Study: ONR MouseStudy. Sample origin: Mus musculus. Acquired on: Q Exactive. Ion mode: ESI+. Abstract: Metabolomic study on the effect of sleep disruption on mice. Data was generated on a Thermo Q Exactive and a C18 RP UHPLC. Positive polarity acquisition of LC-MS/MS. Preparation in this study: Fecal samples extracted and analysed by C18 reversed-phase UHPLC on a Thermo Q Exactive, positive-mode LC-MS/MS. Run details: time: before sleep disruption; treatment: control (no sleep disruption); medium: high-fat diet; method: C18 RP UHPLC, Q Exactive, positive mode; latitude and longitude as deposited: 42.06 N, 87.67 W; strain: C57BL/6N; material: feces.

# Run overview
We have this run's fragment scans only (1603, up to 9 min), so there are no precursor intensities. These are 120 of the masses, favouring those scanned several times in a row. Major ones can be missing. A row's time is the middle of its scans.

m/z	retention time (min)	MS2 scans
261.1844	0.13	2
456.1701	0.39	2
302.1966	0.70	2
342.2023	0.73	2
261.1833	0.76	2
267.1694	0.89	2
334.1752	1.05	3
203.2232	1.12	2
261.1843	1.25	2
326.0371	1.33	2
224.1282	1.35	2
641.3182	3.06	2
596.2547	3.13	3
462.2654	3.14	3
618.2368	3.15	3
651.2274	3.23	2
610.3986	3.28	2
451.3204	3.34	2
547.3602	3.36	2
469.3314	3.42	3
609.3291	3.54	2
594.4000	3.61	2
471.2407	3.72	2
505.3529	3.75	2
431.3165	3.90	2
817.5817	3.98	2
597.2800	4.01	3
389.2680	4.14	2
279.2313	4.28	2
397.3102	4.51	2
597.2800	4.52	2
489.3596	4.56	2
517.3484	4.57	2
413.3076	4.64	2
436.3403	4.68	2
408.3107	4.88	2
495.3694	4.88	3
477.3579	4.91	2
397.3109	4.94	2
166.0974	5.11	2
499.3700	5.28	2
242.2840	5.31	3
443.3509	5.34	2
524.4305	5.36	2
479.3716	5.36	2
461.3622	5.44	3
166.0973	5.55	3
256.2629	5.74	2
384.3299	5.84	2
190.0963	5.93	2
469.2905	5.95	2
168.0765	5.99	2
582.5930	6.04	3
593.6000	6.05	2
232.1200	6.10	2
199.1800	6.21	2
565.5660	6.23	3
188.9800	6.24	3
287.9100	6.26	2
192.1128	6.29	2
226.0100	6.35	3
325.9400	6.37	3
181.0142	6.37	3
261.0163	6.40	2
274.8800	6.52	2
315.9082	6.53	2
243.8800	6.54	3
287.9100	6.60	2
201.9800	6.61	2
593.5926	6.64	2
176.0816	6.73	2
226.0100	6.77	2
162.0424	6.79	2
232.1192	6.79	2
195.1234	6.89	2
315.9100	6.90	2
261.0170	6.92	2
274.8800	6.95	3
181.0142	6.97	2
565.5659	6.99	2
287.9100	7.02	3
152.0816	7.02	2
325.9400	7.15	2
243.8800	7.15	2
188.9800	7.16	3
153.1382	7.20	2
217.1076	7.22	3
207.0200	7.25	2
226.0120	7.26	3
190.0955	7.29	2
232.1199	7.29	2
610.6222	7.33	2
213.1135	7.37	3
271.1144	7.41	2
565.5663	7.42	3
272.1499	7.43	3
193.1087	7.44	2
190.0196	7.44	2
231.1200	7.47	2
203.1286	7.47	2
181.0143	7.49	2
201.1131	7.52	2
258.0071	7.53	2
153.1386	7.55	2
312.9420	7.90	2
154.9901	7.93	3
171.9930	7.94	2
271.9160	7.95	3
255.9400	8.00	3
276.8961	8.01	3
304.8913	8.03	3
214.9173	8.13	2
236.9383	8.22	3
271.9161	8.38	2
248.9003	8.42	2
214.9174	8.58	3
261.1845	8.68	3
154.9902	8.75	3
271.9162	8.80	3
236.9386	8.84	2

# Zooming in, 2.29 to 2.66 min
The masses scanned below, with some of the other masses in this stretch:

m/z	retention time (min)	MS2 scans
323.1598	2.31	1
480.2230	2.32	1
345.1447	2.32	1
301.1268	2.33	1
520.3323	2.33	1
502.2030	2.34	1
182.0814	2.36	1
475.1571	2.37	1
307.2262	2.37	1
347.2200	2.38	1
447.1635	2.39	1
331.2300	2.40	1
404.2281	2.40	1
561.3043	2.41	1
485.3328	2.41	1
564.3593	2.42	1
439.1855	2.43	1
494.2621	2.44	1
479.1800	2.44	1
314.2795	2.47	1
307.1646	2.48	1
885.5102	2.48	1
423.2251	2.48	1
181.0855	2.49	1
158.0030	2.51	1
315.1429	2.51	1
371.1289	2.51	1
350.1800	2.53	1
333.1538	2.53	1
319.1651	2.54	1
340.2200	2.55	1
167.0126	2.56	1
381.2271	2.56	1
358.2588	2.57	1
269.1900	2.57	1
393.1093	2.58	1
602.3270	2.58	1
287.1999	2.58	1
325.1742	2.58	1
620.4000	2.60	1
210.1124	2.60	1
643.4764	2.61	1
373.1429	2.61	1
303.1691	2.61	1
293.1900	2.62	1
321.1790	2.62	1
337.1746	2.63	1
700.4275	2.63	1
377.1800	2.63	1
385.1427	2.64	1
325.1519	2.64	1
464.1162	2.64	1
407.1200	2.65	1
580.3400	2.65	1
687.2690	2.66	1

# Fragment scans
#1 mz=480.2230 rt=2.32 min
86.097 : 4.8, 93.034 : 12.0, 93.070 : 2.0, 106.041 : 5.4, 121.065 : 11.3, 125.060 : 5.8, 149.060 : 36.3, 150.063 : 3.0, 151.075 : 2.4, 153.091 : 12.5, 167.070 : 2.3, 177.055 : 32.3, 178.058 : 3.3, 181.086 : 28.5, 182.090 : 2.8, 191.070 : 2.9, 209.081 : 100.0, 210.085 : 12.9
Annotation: Likely formula C24H30O9 ([M+NH4]+, ion C24H34NO9+).
Peak assignments:
- 209.081 C11H13O4+
- 181.086 C10H13O3+
- 177.055 C10H9O3+
- 153.091 C9H13O2+
- 149.060 C9H9O2+
- 125.060 C7H9O2+
- 121.065 C8H9O+
- 93.034 C6H5O+

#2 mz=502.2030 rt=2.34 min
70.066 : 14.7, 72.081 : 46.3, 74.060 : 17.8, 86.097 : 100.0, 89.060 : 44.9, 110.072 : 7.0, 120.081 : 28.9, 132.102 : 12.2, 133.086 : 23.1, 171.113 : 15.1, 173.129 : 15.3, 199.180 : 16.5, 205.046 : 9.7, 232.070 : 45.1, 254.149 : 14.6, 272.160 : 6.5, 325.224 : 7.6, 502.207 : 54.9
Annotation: Composition C24H33NNaO9+; not identified further. This ion alone may not settle the call.
Peak assignments:
- 502.207 precursor
- 232.070 C11H13NaO4+•
- 205.046 C9H10NaO4+
- 133.086 C6H13O3+
- 132.102 C6H14NO2+
- 120.081 C8H10N+
- 89.060 C4H9O2+
- 86.097 C5H12N+
- 74.060 C3H8NO+
- 72.081 C4H10N+
- 70.066 C4H8N+

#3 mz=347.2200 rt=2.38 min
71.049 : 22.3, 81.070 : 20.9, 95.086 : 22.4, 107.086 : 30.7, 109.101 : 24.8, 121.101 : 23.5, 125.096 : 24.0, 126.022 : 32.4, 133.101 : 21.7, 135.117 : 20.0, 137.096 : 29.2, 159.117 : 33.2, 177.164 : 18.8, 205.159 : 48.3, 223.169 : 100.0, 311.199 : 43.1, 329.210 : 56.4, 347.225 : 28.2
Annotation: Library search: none. No formula scored well. Precursor loses H2O to 329.210, 2 H2O to 311.199. Small ions: 159.117 C12H15+, 135.117 C10H15+, 133.101 C10H13+, 121.101 C9H13+, 109.101 C8H13+, 107.086 C8H11+, 95.086 C7H11+, 81.070 C6H9+.

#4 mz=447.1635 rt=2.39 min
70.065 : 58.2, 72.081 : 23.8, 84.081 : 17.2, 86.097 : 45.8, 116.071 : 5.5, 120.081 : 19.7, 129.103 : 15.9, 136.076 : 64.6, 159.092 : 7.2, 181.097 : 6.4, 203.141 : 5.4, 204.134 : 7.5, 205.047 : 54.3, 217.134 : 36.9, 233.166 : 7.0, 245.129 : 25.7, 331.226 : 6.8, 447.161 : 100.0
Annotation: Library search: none. No formula scored well. Small ions: 120.081 C8H10N+, 116.071 C5H10NO2+, 86.097 C5H12N+, 84.081 C5H10N+, 72.081 C4H10N+, 70.065 C4H8N+. Often a marker: 120.081 (phenylalanine immonium), 86.097 (leucine or isoleucine immonium), 84.081 (lysine or pipecolate immonium); isomers are possible.

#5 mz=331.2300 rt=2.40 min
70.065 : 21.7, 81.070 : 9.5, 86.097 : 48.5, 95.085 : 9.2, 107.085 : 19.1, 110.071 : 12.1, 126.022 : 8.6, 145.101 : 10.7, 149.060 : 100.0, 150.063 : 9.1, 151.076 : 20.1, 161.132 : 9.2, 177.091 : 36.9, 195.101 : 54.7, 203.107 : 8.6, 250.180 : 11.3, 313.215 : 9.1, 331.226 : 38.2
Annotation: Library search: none. No formula scored well. Small ions: 107.085 C8H11+, 95.085 C7H11+, 86.097 C5H12N+, 81.070 C6H9+, 70.065 C4H8N+. Often a marker: 86.097 (leucine or isoleucine immonium), 70.065 (proline immonium); isomers are possible.

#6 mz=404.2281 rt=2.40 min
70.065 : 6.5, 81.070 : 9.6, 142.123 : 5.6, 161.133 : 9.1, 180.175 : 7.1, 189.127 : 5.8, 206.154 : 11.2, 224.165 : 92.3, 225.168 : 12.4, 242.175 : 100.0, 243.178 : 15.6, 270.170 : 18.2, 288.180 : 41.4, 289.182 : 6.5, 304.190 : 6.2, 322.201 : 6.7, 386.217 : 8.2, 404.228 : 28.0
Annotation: Likely formula C19H33NO8 ([M+H]+, ion C19H34NO8+).
Peak assignments:
- 404.228 precursor
- 386.217 C19H32NO7+ loss of H2O
- 322.201 C18H28NO4+
- 304.190 C18H26NO3+
- 288.180 C14H26NO5+
- 270.170 C14H24NO4+
- 242.175 C13H24NO3+
- 224.165 C13H22NO2+
- 206.154 C13H20NO+
- 189.127 C13H17O+
- 180.175 C12H22N+
- 161.133 C12H17+
- 142.123 C8H16NO+
- 81.070 C6H9+
- 70.065 C4H8N+

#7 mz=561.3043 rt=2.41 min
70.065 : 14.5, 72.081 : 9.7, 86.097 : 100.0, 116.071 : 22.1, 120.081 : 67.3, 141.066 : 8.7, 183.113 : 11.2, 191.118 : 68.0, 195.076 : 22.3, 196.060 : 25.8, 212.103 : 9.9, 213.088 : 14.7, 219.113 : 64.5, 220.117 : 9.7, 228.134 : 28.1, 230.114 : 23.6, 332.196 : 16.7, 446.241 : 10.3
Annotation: Likely formula C27H40N6O7 ([M+H]+, ion C27H41N6O7+). Likely class: Polypeptides.
Peak assignments:
- 446.241 C22H32N5O5+
- 332.196 C18H26N3O3+
- 230.114 C9H16N3O4+
- 228.134 C10H18N3O3+
- 219.113 C12H15N2O2+
- 212.103 C9H14N3O3+
- 195.076 C9H11N2O3+
- 191.118 C11H15N2O+
- 183.113 C9H15N2O2+
- 141.066 C6H9N2O2+
- 120.081 C8H10N+
- 116.071 C5H10NO2+
- 86.097 C5H12N+
- 72.081 C4H10N+
- 70.065 C4H8N+

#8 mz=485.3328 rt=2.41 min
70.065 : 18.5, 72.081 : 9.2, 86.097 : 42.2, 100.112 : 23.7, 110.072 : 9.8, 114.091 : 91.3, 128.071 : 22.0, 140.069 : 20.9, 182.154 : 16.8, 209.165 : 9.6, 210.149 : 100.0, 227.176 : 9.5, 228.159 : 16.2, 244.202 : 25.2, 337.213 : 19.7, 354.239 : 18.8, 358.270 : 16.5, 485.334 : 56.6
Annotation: Likely formula C24H44N4O6 ([M+H]+, ion C24H45N4O6+).
Peak assignments:
- 485.334 precursor
- 358.270 C18H36N3O4+
- 354.239 C18H32N3O4+
- 337.213 C18H29N2O4+
- 244.202 C12H26N3O2+
- 228.159 C12H22NO3+
- 227.176 C12H23N2O2+
- 210.149 C12H20NO2+
- 209.165 C12H21N2O+
- 182.154 C11H20NO+
- 140.069 C5H8N4O+•
- 128.071 C6H10NO2+
- 114.091 C6H12NO+
- 110.072 C5H8N3+
- 100.112 C6H14N+
- 86.097 C5H12N+
- 72.081 C4H10N+
- 70.065 C4H8N+

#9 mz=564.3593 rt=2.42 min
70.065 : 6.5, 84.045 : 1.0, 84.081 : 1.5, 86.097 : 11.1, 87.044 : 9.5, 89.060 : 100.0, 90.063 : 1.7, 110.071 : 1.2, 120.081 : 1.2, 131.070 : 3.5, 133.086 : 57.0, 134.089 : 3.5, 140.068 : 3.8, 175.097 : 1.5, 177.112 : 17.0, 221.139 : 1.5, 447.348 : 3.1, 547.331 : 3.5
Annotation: Composition C24H54NO13+; not identified further. Likely class: Organooxygen compounds.
Peak assignments:
- 177.112 C8H17O4+
- 133.086 C6H13O3+
- 89.060 C4H9O2+
- 87.044 C4H7O2+

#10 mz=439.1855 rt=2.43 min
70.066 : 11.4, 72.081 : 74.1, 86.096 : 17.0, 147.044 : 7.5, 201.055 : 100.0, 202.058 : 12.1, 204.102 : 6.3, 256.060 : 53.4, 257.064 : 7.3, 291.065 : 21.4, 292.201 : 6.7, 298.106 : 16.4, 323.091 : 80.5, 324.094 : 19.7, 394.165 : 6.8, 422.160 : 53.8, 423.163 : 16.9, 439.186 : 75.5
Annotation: Likely formula C24H26N2O6 ([M+H]+, ion C24H27N2O6+).
Peak assignments:
- 439.186 precursor
- 422.160 C24H24NO6+ loss of NH3
- 394.165 C23H24NO5+ loss of CH3NO
- 323.091 C19H15O5+
- 298.106 C17H16NO4+
- 291.065 C18H11O4+
- 256.060 C14H10NO4+
- 204.102 C12H14NO2+
- 201.055 C12H9O3+
- 147.044 C9H7O2+
- 86.096 C5H12N+
- 72.081 C4H10N+
- 70.066 C4H8N+

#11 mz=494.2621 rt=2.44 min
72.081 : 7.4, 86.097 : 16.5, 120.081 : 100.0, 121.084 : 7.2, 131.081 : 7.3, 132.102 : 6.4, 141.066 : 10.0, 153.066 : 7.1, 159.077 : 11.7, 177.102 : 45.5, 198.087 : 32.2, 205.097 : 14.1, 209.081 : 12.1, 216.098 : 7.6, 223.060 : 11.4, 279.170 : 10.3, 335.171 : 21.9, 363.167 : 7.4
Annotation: Likely formula C23H35N5O7 ([M+H]+, ion C23H36N5O7+). Likely class: Polypeptides.
Peak assignments:
- 363.167 C17H23N4O5+
- 335.171 C16H23N4O4+
- 279.170 C15H23N2O3+
- 216.098 C8H14N3O4+
- 205.097 C11H13N2O2+
- 198.087 C8H12N3O3+
- 177.102 C10H13N2O+
- 159.077 C6H11N2O3+
- 153.066 C7H9N2O2+
- 141.066 C6H9N2O2+
- 132.102 C6H14NO2+
- 131.081 C5H11N2O2+
- 120.081 C8H10N+
- 86.097 C5H12N+
- 72.081 C4H10N+

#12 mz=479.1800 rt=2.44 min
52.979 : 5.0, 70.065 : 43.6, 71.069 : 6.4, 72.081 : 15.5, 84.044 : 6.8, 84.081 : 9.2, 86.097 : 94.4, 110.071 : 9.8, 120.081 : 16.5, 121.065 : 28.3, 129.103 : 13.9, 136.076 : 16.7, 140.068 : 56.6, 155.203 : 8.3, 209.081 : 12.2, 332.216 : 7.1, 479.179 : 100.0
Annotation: Tentative composition C24H28N2NaO7+. This ion alone may not settle the call.
Peak assignments:
- 479.179 precursor
- 209.081 C11H13O4+
- 140.068 C5H11NNaO2+
- 136.076 C8H10NO+
- 129.103 C6H13N2O+
- 121.065 C8H9O+
- 120.081 C8H10N+
- 86.097 C5H12N+
- 84.081 C5H10N+
- 84.044 C4H6NO+
- 72.081 C4H10N+
- 70.065 C4H8N+

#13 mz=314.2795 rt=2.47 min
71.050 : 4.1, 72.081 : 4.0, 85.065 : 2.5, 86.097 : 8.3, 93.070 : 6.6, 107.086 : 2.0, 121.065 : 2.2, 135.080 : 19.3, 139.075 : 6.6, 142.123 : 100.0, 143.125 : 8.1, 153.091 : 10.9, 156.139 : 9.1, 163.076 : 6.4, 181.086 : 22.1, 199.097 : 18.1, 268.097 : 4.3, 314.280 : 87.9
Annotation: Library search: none. Candidate ion formulas, none certain: C17H36N3O2+ 0.09. Small ions: 93.070 C7H9+, 86.097 C5H12N+.

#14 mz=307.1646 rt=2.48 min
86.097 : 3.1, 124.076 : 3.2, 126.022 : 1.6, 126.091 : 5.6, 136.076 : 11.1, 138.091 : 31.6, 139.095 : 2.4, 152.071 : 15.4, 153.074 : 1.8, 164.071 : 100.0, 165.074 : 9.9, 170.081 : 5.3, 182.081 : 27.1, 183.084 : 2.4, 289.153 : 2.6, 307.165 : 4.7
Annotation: Composition C16H23N2O4+; not identified further.
Peak assignments:
- 307.165 precursor
- 182.081 C9H12NO3+
- 170.081 C8H12NO3+
- 164.071 C9H10NO2+
- 152.071 C8H10NO2+
- 138.091 C8H12NO+
- 136.076 C8H10NO+
- 126.091 C7H12NO+

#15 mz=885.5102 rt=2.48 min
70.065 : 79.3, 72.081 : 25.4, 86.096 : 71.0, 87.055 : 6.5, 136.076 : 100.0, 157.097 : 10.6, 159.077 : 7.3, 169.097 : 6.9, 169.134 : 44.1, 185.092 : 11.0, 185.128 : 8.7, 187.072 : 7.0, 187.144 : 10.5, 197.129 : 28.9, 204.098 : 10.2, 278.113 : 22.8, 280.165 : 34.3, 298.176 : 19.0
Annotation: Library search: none. No formula scored well. Small ions: 87.055 C3H7N2O+, 86.096 C5H12N+, 72.081 C4H10N+, 70.065 C4H8N+. Often a marker: 86.096 (leucine or isoleucine immonium), 70.065 (proline immonium); isomers are possible.

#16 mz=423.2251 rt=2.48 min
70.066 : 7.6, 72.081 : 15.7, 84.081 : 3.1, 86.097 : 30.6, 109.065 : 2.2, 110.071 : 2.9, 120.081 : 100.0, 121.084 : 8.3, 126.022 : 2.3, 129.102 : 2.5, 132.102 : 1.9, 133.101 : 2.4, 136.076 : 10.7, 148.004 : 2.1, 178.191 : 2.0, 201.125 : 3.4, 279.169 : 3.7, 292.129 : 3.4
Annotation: Likely formula C20H30N4O6 ([M+H]+, ion C20H31N4O6+).
Peak assignments:
- 136.076 C8H10NO+
- 120.081 C8H10N+
- 86.097 C5H12N+
- 72.081 C4H10N+
- 70.066 C4H8N+

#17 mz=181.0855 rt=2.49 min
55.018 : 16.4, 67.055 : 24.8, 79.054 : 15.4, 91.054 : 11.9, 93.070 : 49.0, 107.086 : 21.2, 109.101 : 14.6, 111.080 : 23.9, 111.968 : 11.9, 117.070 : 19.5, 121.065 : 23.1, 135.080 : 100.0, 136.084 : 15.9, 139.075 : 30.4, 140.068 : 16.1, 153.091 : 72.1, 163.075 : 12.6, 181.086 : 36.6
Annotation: Composition C10H13O3+; not identified further.
Peak assignments:
- 181.086 precursor
- 163.075 C10H11O2+ loss of H2O
- 153.091 C9H13O2+ loss of CO
- 139.075 C8H11O2+ loss of C2H2O
- 135.080 C9H11O+ loss of CH2O2
- 121.065 C8H9O+ loss of C2H4O2
- 117.070 C9H9+ loss of CH2O2 + H2O
- 111.080 C7H11O+ loss of C3H2O2
- 109.101 C8H13+ loss of C2O3
- 107.086 C8H11+ loss of C2H2O3
- 93.070 C7H9+ loss of C3H4O3
- 91.054 C7H7+ loss of C3H6O3
- 79.054 C6H7+
- 67.055 C5H7+
- 55.018 C3H3O+

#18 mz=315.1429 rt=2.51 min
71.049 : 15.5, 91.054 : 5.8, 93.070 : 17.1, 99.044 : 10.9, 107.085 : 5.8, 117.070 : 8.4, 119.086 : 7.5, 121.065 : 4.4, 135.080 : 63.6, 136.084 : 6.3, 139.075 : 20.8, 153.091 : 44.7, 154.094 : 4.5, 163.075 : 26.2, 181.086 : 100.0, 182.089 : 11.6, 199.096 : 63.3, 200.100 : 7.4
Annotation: Composition C15H23O7+; not identified further. This ion alone may not settle the call.
Peak assignments:
- 199.096 C10H15O4+
- 181.086 C10H13O3+
- 163.075 C10H11O2+
- 153.091 C9H13O2+
- 139.075 C8H11O2+
- 135.080 C9H11O+
- 121.065 C8H9O+
- 119.086 C9H11+
- 117.070 C9H9+
- 107.085 C8H11+
- 99.044 C5H7O2+
- 93.070 C7H9+
- 91.054 C7H7+
- 71.049 C4H7O+

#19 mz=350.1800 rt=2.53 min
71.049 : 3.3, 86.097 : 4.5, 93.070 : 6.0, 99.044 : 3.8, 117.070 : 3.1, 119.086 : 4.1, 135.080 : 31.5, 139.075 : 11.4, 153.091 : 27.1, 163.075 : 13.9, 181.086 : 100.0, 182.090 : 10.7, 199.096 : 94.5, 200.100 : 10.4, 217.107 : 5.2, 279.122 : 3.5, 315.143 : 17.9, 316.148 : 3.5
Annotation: Likely formula C15H24O8 ([M+NH4]+, ion C15H28NO8+).
Peak assignments:
- 315.143 C15H23O7+ loss of H2O + NH3
- 217.107 C10H17O5+
- 199.096 C10H15O4+
- 181.086 C10H13O3+
- 163.075 C10H11O2+
- 153.091 C9H13O2+
- 139.075 C8H11O2+
- 135.080 C9H11O+
- 119.086 C9H11+
- 93.070 C7H9+

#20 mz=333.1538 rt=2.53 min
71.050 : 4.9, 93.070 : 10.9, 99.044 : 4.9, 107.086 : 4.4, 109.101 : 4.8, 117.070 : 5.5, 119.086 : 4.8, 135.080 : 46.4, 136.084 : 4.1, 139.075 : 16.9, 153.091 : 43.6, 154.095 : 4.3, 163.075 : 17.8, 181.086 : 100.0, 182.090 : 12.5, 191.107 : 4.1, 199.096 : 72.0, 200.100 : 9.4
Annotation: Elutes with scan 19, and the two masses fit one molecule, C15H24O8, as [M+NH4]+ there and [M+H]+ here. So this ion is probably C15H25O8+.
Peak assignments:
- 199.096 C10H15O4+
- 191.107 C12H15O2+
- 181.086 C10H13O3+
- 163.075 C10H11O2+
- 153.091 C9H13O2+
- 139.075 C8H11O2+
- 135.080 C9H11O+
- 119.086 C9H11+
- 117.070 C9H9+
- 109.101 C8H13+
- 107.086 C8H11+
- 99.044 C5H7O2+
- 93.070 C7H9+
- 71.050 C4H7O+

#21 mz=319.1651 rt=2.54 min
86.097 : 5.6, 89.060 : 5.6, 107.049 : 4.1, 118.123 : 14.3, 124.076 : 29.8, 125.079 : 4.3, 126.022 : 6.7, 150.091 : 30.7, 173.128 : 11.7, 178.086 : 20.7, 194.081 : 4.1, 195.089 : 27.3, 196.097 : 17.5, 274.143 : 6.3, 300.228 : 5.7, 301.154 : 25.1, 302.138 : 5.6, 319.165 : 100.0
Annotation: Composition C17H23N2O4+; not identified further.
Peak assignments:
- 319.165 precursor
- 302.138 C17H20NO4+ loss of NH3
- 301.154 C17H21N2O3+ loss of H2O
- 274.143 C16H20NO3+ loss of CH3NO
- 196.097 C10H14NO3+
- 195.089 C10H13NO3+•
- 194.081 C10H12NO3+
- 178.086 C10H12NO2+
- 173.128 C8H17N2O2+
- 150.091 C9H12NO+
- 124.076 C7H10NO+
- 118.123 C6H16NO+
- 107.049 C7H7O+
- 86.097 C5H12N+

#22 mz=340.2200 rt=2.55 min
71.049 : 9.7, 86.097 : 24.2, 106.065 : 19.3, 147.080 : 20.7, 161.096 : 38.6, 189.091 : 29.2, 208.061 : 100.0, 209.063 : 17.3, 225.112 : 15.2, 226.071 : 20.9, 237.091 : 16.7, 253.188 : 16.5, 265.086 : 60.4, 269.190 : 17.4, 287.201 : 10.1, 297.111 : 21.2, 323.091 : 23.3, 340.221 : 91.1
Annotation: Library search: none. No formula scored well. Small ions: 106.065 C7H8N+, 86.097 C5H12N+. Often a marker: 86.097 (leucine or isoleucine immonium); isomers are possible.

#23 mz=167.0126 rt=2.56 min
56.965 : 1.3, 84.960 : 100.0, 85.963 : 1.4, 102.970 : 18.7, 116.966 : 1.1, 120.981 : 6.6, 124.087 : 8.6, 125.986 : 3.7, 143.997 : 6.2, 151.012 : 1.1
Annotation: Likely calcium adduct ion: CaC5H7N2O2+.

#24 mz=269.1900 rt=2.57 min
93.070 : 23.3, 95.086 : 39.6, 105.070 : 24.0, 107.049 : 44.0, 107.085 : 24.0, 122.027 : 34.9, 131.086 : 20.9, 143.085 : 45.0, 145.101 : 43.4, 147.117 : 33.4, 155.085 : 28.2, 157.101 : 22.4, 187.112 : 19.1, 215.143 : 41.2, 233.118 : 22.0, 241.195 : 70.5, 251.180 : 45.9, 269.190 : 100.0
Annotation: Composition C19H25O+; not identified further.
Peak assignments:
- 269.190 precursor
- 251.180 C19H23+ loss of H2O
- 241.195 C18H25+ loss of CO
- 215.143 C15H19O+ loss of C4H6
- 187.112 C13H15O+ loss of C6H10
- 157.101 C12H13+
- 155.085 C12H11+
- 147.117 C11H15+
- 145.101 C11H13+
- 143.085 C11H11+
- 131.086 C10H11+
- 107.085 C8H11+
- 107.049 C7H7O+
- 105.070 C8H9+
- 95.086 C7H11+
- 93.070 C7H9+

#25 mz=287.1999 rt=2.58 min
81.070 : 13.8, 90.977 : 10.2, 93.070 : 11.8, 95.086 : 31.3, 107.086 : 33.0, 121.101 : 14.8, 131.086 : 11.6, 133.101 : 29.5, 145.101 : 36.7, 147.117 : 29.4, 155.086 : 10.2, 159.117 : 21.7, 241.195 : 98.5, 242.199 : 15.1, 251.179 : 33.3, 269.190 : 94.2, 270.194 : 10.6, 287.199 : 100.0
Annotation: Composition C19H27O2+; not identified further. Likely class: Steroids and steroid derivatives.
Peak assignments:
- 287.199 precursor
- 269.190 C19H25O+ loss of H2O
- 251.179 C19H23+ loss of 2 H2O
- 241.195 C18H25+ loss of CH2O2
- 159.117 C12H15+
- 155.086 C12H11+
- 147.117 C11H15+
- 145.101 C11H13+
- 133.101 C10H13+
- 131.086 C10H11+
- 121.101 C9H13+
- 107.086 C8H11+
- 95.086 C7H11+
- 93.070 C7H9+
- 81.070 C6H9+

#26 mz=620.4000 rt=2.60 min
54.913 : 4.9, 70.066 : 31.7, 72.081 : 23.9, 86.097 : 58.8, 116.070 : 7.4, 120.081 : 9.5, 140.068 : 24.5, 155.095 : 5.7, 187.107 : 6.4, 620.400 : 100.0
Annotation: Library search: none. No formula scored well. Small ions: 120.081 C8H10N+, 116.070 C5H10NO2+, 86.097 C5H12N+, 72.081 C4H10N+, 70.066 C4H8N+. Often a marker: 120.081 (phenylalanine immonium), 86.097 (leucine or isoleucine immonium), 70.066 (proline immonium); isomers are possible.

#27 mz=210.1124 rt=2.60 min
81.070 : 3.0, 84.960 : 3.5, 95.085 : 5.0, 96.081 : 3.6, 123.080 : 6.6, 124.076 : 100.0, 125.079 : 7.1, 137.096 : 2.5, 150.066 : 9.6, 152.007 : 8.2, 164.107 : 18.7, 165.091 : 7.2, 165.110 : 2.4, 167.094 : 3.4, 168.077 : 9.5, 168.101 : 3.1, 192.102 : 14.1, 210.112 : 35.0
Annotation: Likely formula C11H15NO3 ([M+H]+, ion C11H16NO3+).
Peak assignments:
- 210.112 precursor
- 192.102 C11H14NO2+ loss of H2O
- 165.091 C10H13O2+ loss of CH3NO
- 164.107 C10H14NO+ loss of CH2O2
- 124.076 C7H10NO+ loss of C4H6O2
- 123.080 C8H11O+ loss of C3H5NO2
- 95.085 C7H11+

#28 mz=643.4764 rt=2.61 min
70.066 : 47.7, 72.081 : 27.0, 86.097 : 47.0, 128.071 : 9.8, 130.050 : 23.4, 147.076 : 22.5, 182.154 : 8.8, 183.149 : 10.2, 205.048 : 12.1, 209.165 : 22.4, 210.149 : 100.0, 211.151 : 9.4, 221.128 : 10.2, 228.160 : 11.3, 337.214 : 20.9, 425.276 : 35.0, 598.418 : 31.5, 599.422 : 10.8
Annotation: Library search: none. No formula scored well. Precursor loses C2H7N to 598.418. Small ions: 147.076 C5H11N2O3+, 130.050 C5H8NO3+, 86.097 C5H12N+, 72.081 C4H10N+, 70.066 C4H8N+. Often a marker: 86.097 (leucine or isoleucine immonium), 70.066 (proline immonium); isomers are possible.

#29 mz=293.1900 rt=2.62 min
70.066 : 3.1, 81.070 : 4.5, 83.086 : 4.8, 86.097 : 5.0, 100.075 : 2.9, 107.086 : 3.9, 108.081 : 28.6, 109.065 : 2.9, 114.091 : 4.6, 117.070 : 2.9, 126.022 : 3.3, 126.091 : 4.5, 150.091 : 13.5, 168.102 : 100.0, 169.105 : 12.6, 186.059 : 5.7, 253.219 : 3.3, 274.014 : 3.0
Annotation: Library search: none. No formula scored well. Small ions: 86.097 C5H12N+.

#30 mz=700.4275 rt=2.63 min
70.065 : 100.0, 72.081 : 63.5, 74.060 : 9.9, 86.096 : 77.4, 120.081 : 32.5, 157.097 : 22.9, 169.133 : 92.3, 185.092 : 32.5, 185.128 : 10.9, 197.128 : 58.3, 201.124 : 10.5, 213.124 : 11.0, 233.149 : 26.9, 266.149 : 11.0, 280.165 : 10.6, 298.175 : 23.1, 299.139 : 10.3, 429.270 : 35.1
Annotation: Likely formula C32H57N7O10 ([M+H]+, ion C32H58N7O10+).
Peak assignments:
- 299.139 C17H19N2O3+
- 280.165 C14H22N3O3+
- 266.149 C13H20N3O3+
- 213.124 C10H17N2O3+
- 201.124 C9H17N2O3+
- 197.128 C10H17N2O2+
- 185.128 C9H17N2O2+
- 185.092 C8H13N2O3+
- 169.133 C9H17N2O+
- 157.097 C7H13N2O2+
- 120.081 C8H10N+
- 86.096 C5H12N+
- 74.060 C3H8NO+
- 72.081 C4H10N+
- 70.065 C4H8N+

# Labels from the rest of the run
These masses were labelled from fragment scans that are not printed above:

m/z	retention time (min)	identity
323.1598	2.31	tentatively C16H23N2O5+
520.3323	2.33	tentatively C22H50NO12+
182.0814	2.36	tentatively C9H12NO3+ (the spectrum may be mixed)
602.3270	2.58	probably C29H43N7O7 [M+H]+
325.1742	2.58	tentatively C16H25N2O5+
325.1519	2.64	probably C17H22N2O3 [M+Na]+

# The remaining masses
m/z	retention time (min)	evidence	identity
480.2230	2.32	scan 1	probably C24H30O9 [M+NH4]+
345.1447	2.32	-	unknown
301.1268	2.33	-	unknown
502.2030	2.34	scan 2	probably C24H33NNaO9+
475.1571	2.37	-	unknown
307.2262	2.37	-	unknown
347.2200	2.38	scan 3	unknown
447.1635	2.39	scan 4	unknown
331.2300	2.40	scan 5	unknown
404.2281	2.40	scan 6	probably C19H33NO8 [M+H]+
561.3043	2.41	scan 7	probably C27H40N6O7 [M+H]+
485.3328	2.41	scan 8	probably C24H44N4O6 [M+H]+
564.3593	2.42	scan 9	C24H54NO13+
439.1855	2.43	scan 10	probably C24H26N2O6 [M+H]+
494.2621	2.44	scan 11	probably C23H35N5O7 [M+H]+
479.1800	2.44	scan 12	tentatively C24H28N2NaO7+
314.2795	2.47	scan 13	unknown
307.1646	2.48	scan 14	C16H23N2O4+
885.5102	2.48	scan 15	unknown
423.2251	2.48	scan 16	probably C20H30N4O6 [M+H]+
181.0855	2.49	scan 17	C10H13O3+
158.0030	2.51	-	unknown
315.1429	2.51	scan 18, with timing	probably [M+H-H2O]+ of the molecule that gives 333.1538 (C15H24O8)
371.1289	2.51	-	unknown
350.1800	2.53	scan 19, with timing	probably [M+NH4]+ of the molecule that gives 333.1538 (C15H24O8)
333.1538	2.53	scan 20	probably C15H24O8 [M+H]+
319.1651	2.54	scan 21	C17H23N2O4+
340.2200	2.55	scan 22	unknown
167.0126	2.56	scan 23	probably a calcium adduct ion
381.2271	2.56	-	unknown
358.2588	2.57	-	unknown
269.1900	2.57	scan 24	C19H25O+
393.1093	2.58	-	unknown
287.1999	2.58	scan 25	C19H27O2+
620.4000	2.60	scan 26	unknown
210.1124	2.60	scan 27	probably C11H15NO3 [M+H]+
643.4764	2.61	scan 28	unknown
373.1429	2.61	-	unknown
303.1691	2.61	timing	probably [M+H]+ of the molecule that gives 325.1519 (C17H22N2O3)
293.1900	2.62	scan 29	unknown
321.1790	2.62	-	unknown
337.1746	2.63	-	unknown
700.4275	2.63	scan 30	probably C32H57N7O10 [M+H]+
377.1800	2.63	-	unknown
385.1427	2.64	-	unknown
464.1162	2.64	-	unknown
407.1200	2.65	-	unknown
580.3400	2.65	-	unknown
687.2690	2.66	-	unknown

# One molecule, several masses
- At 2.53 min, 3 masses probably come from one molecule, C15H24O8: 333.1538 [M+H]+, 350.1800 [M+NH4]+ and 315.1429 [M+H-H2O]+.
- At 2.64 min, 2 masses probably come from one molecule, C17H22N2O3: 325.1519 [M+Na]+ and 303.1691 [M+H]+.